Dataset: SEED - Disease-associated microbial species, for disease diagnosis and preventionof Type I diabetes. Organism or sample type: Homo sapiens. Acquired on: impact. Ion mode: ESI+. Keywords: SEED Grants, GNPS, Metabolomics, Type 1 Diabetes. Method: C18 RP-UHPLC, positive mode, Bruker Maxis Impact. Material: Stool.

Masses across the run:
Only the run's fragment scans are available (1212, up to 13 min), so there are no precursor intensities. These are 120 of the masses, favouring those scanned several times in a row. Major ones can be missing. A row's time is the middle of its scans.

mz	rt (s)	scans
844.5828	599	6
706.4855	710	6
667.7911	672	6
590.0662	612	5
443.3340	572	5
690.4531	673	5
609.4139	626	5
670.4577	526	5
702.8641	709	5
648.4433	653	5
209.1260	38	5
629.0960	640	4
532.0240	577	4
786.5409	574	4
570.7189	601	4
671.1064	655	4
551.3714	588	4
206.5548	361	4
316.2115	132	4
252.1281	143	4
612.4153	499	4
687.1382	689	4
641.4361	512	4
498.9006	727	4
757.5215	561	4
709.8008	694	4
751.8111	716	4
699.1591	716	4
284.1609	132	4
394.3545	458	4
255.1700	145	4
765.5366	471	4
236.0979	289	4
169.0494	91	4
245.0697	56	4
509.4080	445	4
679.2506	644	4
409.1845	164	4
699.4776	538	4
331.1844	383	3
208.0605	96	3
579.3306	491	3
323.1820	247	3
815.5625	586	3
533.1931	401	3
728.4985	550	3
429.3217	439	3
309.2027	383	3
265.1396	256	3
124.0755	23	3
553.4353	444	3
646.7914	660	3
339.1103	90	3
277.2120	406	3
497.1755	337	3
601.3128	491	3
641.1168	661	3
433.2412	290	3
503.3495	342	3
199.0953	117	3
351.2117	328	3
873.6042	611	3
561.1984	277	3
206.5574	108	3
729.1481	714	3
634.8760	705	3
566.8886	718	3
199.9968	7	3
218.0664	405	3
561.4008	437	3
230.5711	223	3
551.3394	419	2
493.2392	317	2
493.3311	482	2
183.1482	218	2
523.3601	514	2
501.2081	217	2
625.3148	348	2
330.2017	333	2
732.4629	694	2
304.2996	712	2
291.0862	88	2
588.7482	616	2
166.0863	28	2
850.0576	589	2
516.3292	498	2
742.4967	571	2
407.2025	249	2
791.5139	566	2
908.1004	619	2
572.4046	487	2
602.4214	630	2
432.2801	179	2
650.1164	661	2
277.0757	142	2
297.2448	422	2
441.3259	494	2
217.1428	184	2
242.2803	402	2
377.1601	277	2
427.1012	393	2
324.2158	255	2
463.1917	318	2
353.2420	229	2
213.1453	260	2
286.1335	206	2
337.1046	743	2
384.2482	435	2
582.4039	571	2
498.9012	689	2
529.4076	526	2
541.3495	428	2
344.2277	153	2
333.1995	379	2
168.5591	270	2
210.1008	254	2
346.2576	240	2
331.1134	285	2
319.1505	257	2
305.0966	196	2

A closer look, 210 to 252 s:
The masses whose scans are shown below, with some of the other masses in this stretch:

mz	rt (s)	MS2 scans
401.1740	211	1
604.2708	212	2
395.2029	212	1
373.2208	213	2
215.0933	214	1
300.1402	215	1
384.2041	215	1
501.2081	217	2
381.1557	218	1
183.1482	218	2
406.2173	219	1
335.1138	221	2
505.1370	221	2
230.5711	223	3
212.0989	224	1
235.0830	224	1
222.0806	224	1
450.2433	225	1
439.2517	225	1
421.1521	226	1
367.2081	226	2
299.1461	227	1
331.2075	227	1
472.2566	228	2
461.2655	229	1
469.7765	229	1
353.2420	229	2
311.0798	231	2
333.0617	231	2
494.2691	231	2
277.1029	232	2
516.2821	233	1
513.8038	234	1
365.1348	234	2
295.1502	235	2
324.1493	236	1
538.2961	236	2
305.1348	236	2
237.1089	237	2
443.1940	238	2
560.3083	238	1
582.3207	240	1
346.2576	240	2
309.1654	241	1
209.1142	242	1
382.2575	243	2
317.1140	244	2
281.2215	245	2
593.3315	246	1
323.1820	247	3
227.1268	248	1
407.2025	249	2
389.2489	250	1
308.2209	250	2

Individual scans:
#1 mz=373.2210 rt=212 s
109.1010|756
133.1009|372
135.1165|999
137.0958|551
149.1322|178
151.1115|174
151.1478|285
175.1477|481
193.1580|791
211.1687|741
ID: Likely formula C19H32O7 ([M+H]+, ion C19H33O7+). Likely class: Fatty Acyls.
Peaks:
- 211.1687 C13H23O2+ loss of C6H10O5
- 193.1580 C13H21O+ loss of C6H12O6
- 175.1477 C13H19+ loss of C6H14O7
- 151.1478 C11H19+
- 151.1115 C10H15O+
- 149.1322 C11H17+
- 137.0958 C9H13O+
- 135.1165 C10H15+
- 133.1009 C10H13+
- 109.1010 C8H13+
Possible structures for C19H32O7 [M+H]+ (probability):
- CC1=CC(=O)CC(C)(C)C1CCC(C)OC1OC(CO)C(O)C(O)C1O: 0.12
- something else: 0.88

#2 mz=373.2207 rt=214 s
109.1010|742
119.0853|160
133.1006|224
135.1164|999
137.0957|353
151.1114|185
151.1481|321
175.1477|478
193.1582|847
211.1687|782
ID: Likely formula C19H32O7 ([M+H]+, ion C19H33O7+). Likely class: Fatty Acyls.
Peaks:
- 211.1687 C13H23O2+ loss of C6H10O5
- 193.1582 C13H21O+ loss of C6H12O6
- 175.1477 C13H19+ loss of C6H14O7
- 151.1481 C11H19+
- 151.1114 C10H15O+
- 137.0957 C9H13O+
- 135.1164 C10H15+
- 133.1006 C10H13+
- 119.0853 C9H11+
- 109.1010 C8H13+
Possible structures for C19H32O7 [M+H]+ (probability):
- CC1=CC(=O)CC(C)(C)C1CCC(C)OC1OC(CO)C(O)C(O)C1O: 0.12
- something else: 0.88

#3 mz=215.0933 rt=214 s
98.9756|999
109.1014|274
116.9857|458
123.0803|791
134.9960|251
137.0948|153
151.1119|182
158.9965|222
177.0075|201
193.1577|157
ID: Likely metal adduct ion.

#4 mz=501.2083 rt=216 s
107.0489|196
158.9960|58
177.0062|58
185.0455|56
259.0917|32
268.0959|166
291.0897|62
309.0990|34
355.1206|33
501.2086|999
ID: [M+Na]+ of C25H34O9; a weak lead is OCC1OC(OC(CCc2ccc(O)cc2)CC(O)CCc2ccc(O)cc2)C(O)C(O)C1O or something close to it.
Peaks:
- 501.2086 C25H34NaO9+ precursor
- 309.0990 C15H17O7+ loss of C10H17NaO2
- 291.0897 C15H15O6+
- 259.0917 C13H16NaO4+
- 185.0455 C8H9O5+
- 107.0489 C7H7O+

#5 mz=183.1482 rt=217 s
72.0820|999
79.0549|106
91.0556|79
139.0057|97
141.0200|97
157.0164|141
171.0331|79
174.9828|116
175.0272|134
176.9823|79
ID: Likely formula C10H18N2O ([M+H]+, ion C10H19N2O+). A better scan would help confirm this.
Peaks:
- 91.0556 C7H7+
- 79.0549 C6H7+ loss of C4H12N2O
- 72.0820 C4H10N+ loss of C6H9NO

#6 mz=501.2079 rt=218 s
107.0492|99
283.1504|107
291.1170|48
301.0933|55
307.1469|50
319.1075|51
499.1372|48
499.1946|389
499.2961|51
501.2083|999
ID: Best ion formula, uncertain: C25H34NaO9+. A better scan would help confirm this.

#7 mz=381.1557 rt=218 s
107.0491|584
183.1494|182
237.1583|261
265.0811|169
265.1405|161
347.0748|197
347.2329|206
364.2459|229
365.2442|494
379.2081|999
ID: Best ion formula, uncertain: C19H25O8+. A better scan would help confirm this.

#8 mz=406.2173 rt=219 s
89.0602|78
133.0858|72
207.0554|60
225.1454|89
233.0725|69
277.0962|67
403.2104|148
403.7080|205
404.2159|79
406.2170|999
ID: Small ions: 89.0602 C4H9O2+. Possible markers: 89.0602 (polyethylene glycol unit). No formula scored well. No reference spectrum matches.

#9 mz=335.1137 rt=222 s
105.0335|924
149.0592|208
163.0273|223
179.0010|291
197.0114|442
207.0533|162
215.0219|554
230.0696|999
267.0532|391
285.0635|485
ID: Likely metal adduct ion.

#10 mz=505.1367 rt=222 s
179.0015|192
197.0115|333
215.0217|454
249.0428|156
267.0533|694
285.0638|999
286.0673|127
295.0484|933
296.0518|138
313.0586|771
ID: Formula candidates: C21H29O12S+ 0.09. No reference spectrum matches.

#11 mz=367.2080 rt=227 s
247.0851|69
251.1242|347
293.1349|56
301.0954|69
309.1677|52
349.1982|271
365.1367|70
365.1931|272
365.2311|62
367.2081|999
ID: Likely formula C18H32O6 ([M+Na]+, ion C18H32NaO6+). A better scan would help confirm this.
Peaks:
- 367.2081 C18H32NaO6+ precursor
- 349.1982 C18H30NaO5+ loss of H2O
- 293.1349 C14H22NaO5+ loss of C4H10O
- 251.1242 C12H20NaO4+ loss of C6H12O2

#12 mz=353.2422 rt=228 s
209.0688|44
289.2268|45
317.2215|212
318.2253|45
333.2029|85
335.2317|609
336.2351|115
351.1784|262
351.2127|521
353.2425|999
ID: Likely formula C19H32N2O4 ([M+H]+, ion C19H33N2O4+).

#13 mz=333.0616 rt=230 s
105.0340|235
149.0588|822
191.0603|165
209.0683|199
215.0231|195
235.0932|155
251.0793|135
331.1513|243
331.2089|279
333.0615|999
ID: [M+Na]+ of C12H14N4O4S; a weak lead is Sulfadimethoxine, COc1cc(NS(=O)(=O)c2ccc(N)cc2)nc(OC)n1 or something close to it. A better scan would help confirm this.
Peaks:
- 333.0615 C12H14N4NaO4S+ precursor
- 251.0793 C10H11N4O4+ loss of C2H3NaS
- 105.0340 C7H5O+
Possible structures for C12H14N4O4S [M+Na]+ (probability):
- Sulfadimethoxine, COc1cc(NS(=O)(=O)c2ccc(N)cc2)nc(OC)n1: 0.23
- something else: 0.77

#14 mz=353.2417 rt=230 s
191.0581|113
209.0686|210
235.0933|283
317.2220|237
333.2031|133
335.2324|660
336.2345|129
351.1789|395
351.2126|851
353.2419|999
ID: Best ion formula, uncertain: C19H33N2O4+. A better scan would help confirm this.

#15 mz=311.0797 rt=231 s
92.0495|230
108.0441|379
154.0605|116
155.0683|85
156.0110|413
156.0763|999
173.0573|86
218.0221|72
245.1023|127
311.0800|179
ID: Comes out with scan 13, and the two masses fit one molecule, C12H14N4O4S, as [M+Na]+ there and [M+H]+ here. That would make the ion C12H15N4O4S+.
Peaks:
- 311.0800 C12H15N4O4S+ precursor
- 245.1023 C12H13N4O2+ loss of H2O2S
- 173.0573 C6H9N2O4+ loss of C6H6N2S
- 156.0763 C6H10N3O2+ loss of C6H5NO2S
- 156.0110 C6H6NO2S+ loss of C6H9N3O2
- 154.0605 C6H8N3O2+ loss of C6H7NO2S
- 108.0441 C6H6NO+
- 92.0495 C6H6N+

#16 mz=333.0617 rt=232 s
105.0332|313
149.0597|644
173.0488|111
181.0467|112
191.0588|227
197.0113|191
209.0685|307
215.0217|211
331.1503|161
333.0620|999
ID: [M+Na]+ of C12H14N4O4S, probably Sulfadimethoxine, COc1cc(NS(=O)(=O)c2ccc(N)cc2)nc(OC)n1. Likely class: Benzene and substituted derivatives. This ion alone may not settle the call.
Peaks:
- 333.0620 C12H14N4NaO4S+ precursor
- 149.0597 C9H9O2+ loss of C3H5N4NaO2S
- 105.0332 C7H5O+

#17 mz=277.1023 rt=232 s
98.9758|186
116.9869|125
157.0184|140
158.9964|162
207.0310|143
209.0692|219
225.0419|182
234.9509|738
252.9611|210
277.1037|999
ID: Likely inorganic or metal-containing ion. A better scan would help confirm this.

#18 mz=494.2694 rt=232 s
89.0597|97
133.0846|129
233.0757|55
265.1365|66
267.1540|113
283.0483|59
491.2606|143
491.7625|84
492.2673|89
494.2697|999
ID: Small ions: 89.0597 C4H9O2+. Possible markers: 89.0597 (polyethylene glycol unit). No formula scored well. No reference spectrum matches.

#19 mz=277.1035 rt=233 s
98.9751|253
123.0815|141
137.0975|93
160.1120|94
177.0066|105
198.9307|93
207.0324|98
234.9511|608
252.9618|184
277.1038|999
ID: Likely inorganic or metal-containing ion. A better scan would help confirm this.

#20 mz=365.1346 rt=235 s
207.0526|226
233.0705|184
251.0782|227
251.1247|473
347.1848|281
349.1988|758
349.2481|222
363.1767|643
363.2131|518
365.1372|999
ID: Best ion formula, uncertain: C20H22NaO5+. This ion alone may not settle the call.

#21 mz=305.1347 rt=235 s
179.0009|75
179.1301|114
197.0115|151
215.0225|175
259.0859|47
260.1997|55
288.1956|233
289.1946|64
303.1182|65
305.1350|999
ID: No formula scored well. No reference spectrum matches.

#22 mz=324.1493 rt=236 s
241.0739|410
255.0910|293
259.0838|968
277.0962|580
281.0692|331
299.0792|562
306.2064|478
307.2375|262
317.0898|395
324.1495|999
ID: Likely metal adduct ion.

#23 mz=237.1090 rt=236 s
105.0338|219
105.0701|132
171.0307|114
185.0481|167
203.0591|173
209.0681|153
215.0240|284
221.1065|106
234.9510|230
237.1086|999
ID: The ion is C11H18NaO4+. This ion alone may not settle the call.

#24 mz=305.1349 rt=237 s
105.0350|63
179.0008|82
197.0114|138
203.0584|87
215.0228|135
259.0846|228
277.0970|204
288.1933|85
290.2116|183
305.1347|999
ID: No formula scored well. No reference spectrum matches.

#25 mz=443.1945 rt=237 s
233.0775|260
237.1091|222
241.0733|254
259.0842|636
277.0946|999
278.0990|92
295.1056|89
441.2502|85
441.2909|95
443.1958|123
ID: Formula candidates: C22H27N4O6+ 0.09. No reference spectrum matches.

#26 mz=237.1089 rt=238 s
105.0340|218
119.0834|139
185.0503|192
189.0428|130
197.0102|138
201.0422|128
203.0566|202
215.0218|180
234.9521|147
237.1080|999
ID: The ion is C11H18NaO4+. This ion alone may not settle the call.

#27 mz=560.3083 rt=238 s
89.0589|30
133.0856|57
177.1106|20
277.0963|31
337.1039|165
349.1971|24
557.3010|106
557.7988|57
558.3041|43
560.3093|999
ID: Best ion formula, uncertain: C27H46NO11+. A better scan would help confirm this.
Peaks:
- 177.1106 C8H17O4+
- 133.0856 C6H13O3+
- 89.0589 C4H9O2+

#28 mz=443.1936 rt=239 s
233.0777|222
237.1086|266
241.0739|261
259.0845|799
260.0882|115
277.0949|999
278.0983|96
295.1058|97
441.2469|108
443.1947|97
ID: Formula candidates: C22H27N4O6+ 0.08. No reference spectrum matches.

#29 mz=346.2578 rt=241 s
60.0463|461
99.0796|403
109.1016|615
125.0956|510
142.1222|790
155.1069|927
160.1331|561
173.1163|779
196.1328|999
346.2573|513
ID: Best ion formula, uncertain: C18H36NO5+. A better scan would help confirm this.
Peaks:
- 346.2573 C18H36NO5+ precursor
- 173.1163 C9H17O3+ loss of C9H19NO2
- 160.1331 C8H18NO2+ loss of C10H18O3
- 155.1069 C9H15O2+ loss of C9H21NO3
- 142.1222 C8H16NO+
- 125.0956 C8H13O+
- 109.1016 C8H13+
- 99.0796 C6H11O+
- 60.0463 C2H6NO+

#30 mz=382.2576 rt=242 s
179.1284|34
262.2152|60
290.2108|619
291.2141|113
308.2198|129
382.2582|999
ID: Best ion formula, uncertain: C21H36NO5+.
Peaks:
- 382.2582 C21H36NO5+ precursor
- 308.2198 C18H30NO3+ loss of C3H6O2
- 290.2108 C18H28NO2+ loss of C3H8O3
- 262.2152 C17H28NO+ loss of C4H8O4
- 179.1284 C8H19O4+
Possible structures for C21H35NO5 [M+H]+ (probability):
- 2,3-dihydroxypropyl 4-(11-hydroxyundecylamino)benzoate, O=C(OCC(O)CO)c1ccc(NCCCCCCCCCCCO)cc1: 0.15
- something else: 0.85

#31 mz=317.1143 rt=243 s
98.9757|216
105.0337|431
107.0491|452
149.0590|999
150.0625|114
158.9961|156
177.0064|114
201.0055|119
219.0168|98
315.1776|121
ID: Likely formula C15H21ClO5 ([M+H]+, ion C15H22ClO5+).
Peaks:
- 149.0590 C9H9O2+ loss of C6H13ClO3
- 107.0491 C7H7O+
- 105.0337 C7H5O+
Possible structures for C15H21ClO5 [M+H]+ (probability):
- 2-[2-[2-(2-chloroethoxy)ethoxy]ethoxy]ethyl benzoate, O=C(OCCOCCOCCOCCCl)c1ccccc1 (in silico): 0.13
- something else: 0.87

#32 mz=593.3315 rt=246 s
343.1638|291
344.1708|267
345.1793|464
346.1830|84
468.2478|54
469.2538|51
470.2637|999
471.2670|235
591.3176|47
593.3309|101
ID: Likely formula C33H44N4O6 ([M+H]+, ion C33H45N4O6+). Likely class: Tetrapyrroles and derivatives.
Peaks:
- 593.3309 C33H45N4O6+ precursor
- 470.2637 C26H36N3O5+ loss of C7H9NO
- 468.2478 C26H34N3O5+ loss of C7H11NO
Possible structures for C33H44N4O6 [M+H]+ (probability):
- Urobilinogen, CCC1=C(C)C(Cc2[nH]c(Cc3[nH]c(CC4NC(=O)C(C)=C4CC)c(C)c3CCC(=O)O)c(CCC(=O)O)c2C)NC1=O: 0.49
- CCC1=C(C)C(Cc2[nH]c(Cc3[nH]c(CC4NC(=O)C(CC)=C4C)c(C)c3CCC(=O)O)c(CCC(=O)O)c2C)NC1=O: 0.03
- CCC=C(C)C(Cc1[nH]c(C=C2N=C(CC3NC(=O)C(C)=C3CC)C(C)=C2CCC(=O)O)c(CCC(=O)O)c1C)NC=O: 0.03
- something else: 0.45

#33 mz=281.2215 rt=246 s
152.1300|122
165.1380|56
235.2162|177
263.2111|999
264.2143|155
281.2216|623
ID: Best ion formula, uncertain: C16H29N2O2+.
Peaks:
- 281.2216 C16H29N2O2+ precursor
- 263.2111 C16H27N2O+ loss of H2O
- 235.2162 C15H27N2+ loss of CH2O2
- 165.1380 C10H17N2+ loss of C6H12O2

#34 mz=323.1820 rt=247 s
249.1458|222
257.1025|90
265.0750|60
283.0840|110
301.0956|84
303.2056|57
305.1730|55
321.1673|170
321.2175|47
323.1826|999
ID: Neutral losses: H2O to 305.1730. No formula scored well. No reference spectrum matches.

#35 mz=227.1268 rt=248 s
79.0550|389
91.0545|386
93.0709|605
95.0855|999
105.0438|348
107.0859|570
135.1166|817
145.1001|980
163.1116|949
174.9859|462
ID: The ion is C12H19O4+. A better scan would help confirm this.
Peaks:
- 163.1116 C11H15O+ loss of CH2O2 + H2O
- 145.1001 C11H13+
- 135.1166 C10H15+ loss of C2H4O4
- 107.0859 C8H11+ loss of C4H8O4
- 95.0855 C7H11+ loss of C5H8O4
- 93.0709 C7H9+ loss of C5H10O4
- 91.0545 C7H7+ loss of C5H12O4
- 79.0550 C6H7+ loss of C6H12O4

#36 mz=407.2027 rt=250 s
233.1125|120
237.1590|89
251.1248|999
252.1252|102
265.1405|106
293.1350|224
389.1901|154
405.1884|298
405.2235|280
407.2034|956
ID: Best ion formula, uncertain: C20H32NaO7+.
Peaks:
- 407.2034 C20H32NaO7+ precursor
- 389.1901 C20H30NaO6+ loss of H2O
- 293.1350 C14H22NaO5+ loss of C6H10O2
- 265.1405 C13H22NaO4+ loss of C7H10O3
- 251.1248 C12H20NaO4+ loss of C8H12O3
- 233.1125 C12H18NaO3+ loss of C8H14O4

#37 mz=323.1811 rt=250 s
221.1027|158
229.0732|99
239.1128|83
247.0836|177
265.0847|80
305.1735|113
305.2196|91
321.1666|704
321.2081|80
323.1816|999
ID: Formula candidates: C13H27N2O7+ 0.29. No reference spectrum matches.

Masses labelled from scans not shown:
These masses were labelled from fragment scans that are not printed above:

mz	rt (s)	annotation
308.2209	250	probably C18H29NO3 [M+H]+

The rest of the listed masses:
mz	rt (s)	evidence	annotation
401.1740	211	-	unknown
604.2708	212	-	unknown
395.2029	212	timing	probably [M+Na]+ of the molecule that gives 373.2208 (C19H32O7)
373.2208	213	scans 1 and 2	probably C19H32O7 [M+H]+
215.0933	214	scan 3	probably a metal adduct ion
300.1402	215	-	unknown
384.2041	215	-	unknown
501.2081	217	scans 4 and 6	tentatively OCC1OC(OC(CCc2ccc(O)cc2)CC(O)CCc2ccc(O)cc2)C(O)C(O)C1O or an isomer, C25H34O9 [M+Na]+
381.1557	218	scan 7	tentatively C19H25O8+
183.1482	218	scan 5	probably C10H18N2O [M+H]+
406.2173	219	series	likely a PEG-type polymer or detergent, in a series with steps of C2H4O
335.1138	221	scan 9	probably a metal adduct ion
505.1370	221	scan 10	unknown
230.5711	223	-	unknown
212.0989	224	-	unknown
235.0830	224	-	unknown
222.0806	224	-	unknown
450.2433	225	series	likely a PEG-type polymer or detergent, in a series with steps of C2H4O
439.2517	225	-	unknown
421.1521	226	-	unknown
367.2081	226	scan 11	probably C18H32O6 [M+Na]+
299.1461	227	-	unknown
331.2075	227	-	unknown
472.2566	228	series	likely a PEG-type polymer or detergent, in a series with steps of C2H4O
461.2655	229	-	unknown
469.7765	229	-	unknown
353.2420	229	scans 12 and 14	probably C19H32N2O4 [M+H]+
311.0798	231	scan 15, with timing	probably [M+H]+ of the molecule that gives 333.0617 (likely Sulfadimethoxine), often an added standard
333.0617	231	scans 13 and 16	likely Sulfadimethoxine, C12H14N4O4S [M+Na]+, often an added standard
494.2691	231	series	likely a PEG-type polymer or detergent, in a series with steps of C2H4O
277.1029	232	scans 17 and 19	probably an inorganic or metal-containing ion
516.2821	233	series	likely a PEG-type polymer or detergent, in a series with steps of C2H4O
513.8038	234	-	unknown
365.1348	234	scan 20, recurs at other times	tentatively C20H22NaO5+ (perhaps background, or a peak's tail)
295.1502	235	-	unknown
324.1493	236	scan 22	probably a metal adduct ion
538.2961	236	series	likely a PEG-type polymer or detergent, in a series with steps of C2H4O
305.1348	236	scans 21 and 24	unknown
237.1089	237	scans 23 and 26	probably C11H18NaO4+
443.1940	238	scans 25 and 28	unknown
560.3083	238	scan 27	tentatively C27H46NO11+, in a PEG-type series, so probably a contaminant
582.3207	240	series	likely a PEG-type polymer or detergent, in a series with steps of C2H4O
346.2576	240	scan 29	tentatively C18H36NO5+
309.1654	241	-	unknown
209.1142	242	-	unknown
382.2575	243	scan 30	tentatively C21H36NO5+
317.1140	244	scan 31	probably C15H21ClO5 [M+H]+
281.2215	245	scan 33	tentatively C16H29N2O2+
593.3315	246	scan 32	probably C33H44N4O6 [M+H]+
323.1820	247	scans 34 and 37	unknown
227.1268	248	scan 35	probably C12H19O4+
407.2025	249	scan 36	tentatively C20H32NaO7+
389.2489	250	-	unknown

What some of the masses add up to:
- At 213 s, 2 masses probably come from one molecule, C19H32O7: 373.2208 [M+H]+ and 395.2029 [M+Na]+.
- At 231 s, 2 masses probably come from one molecule, likely Sulfadimethoxine (C12H14N4O4S), often an added standard: 333.0617 [M+Na]+ and 311.0798 [M+H]+.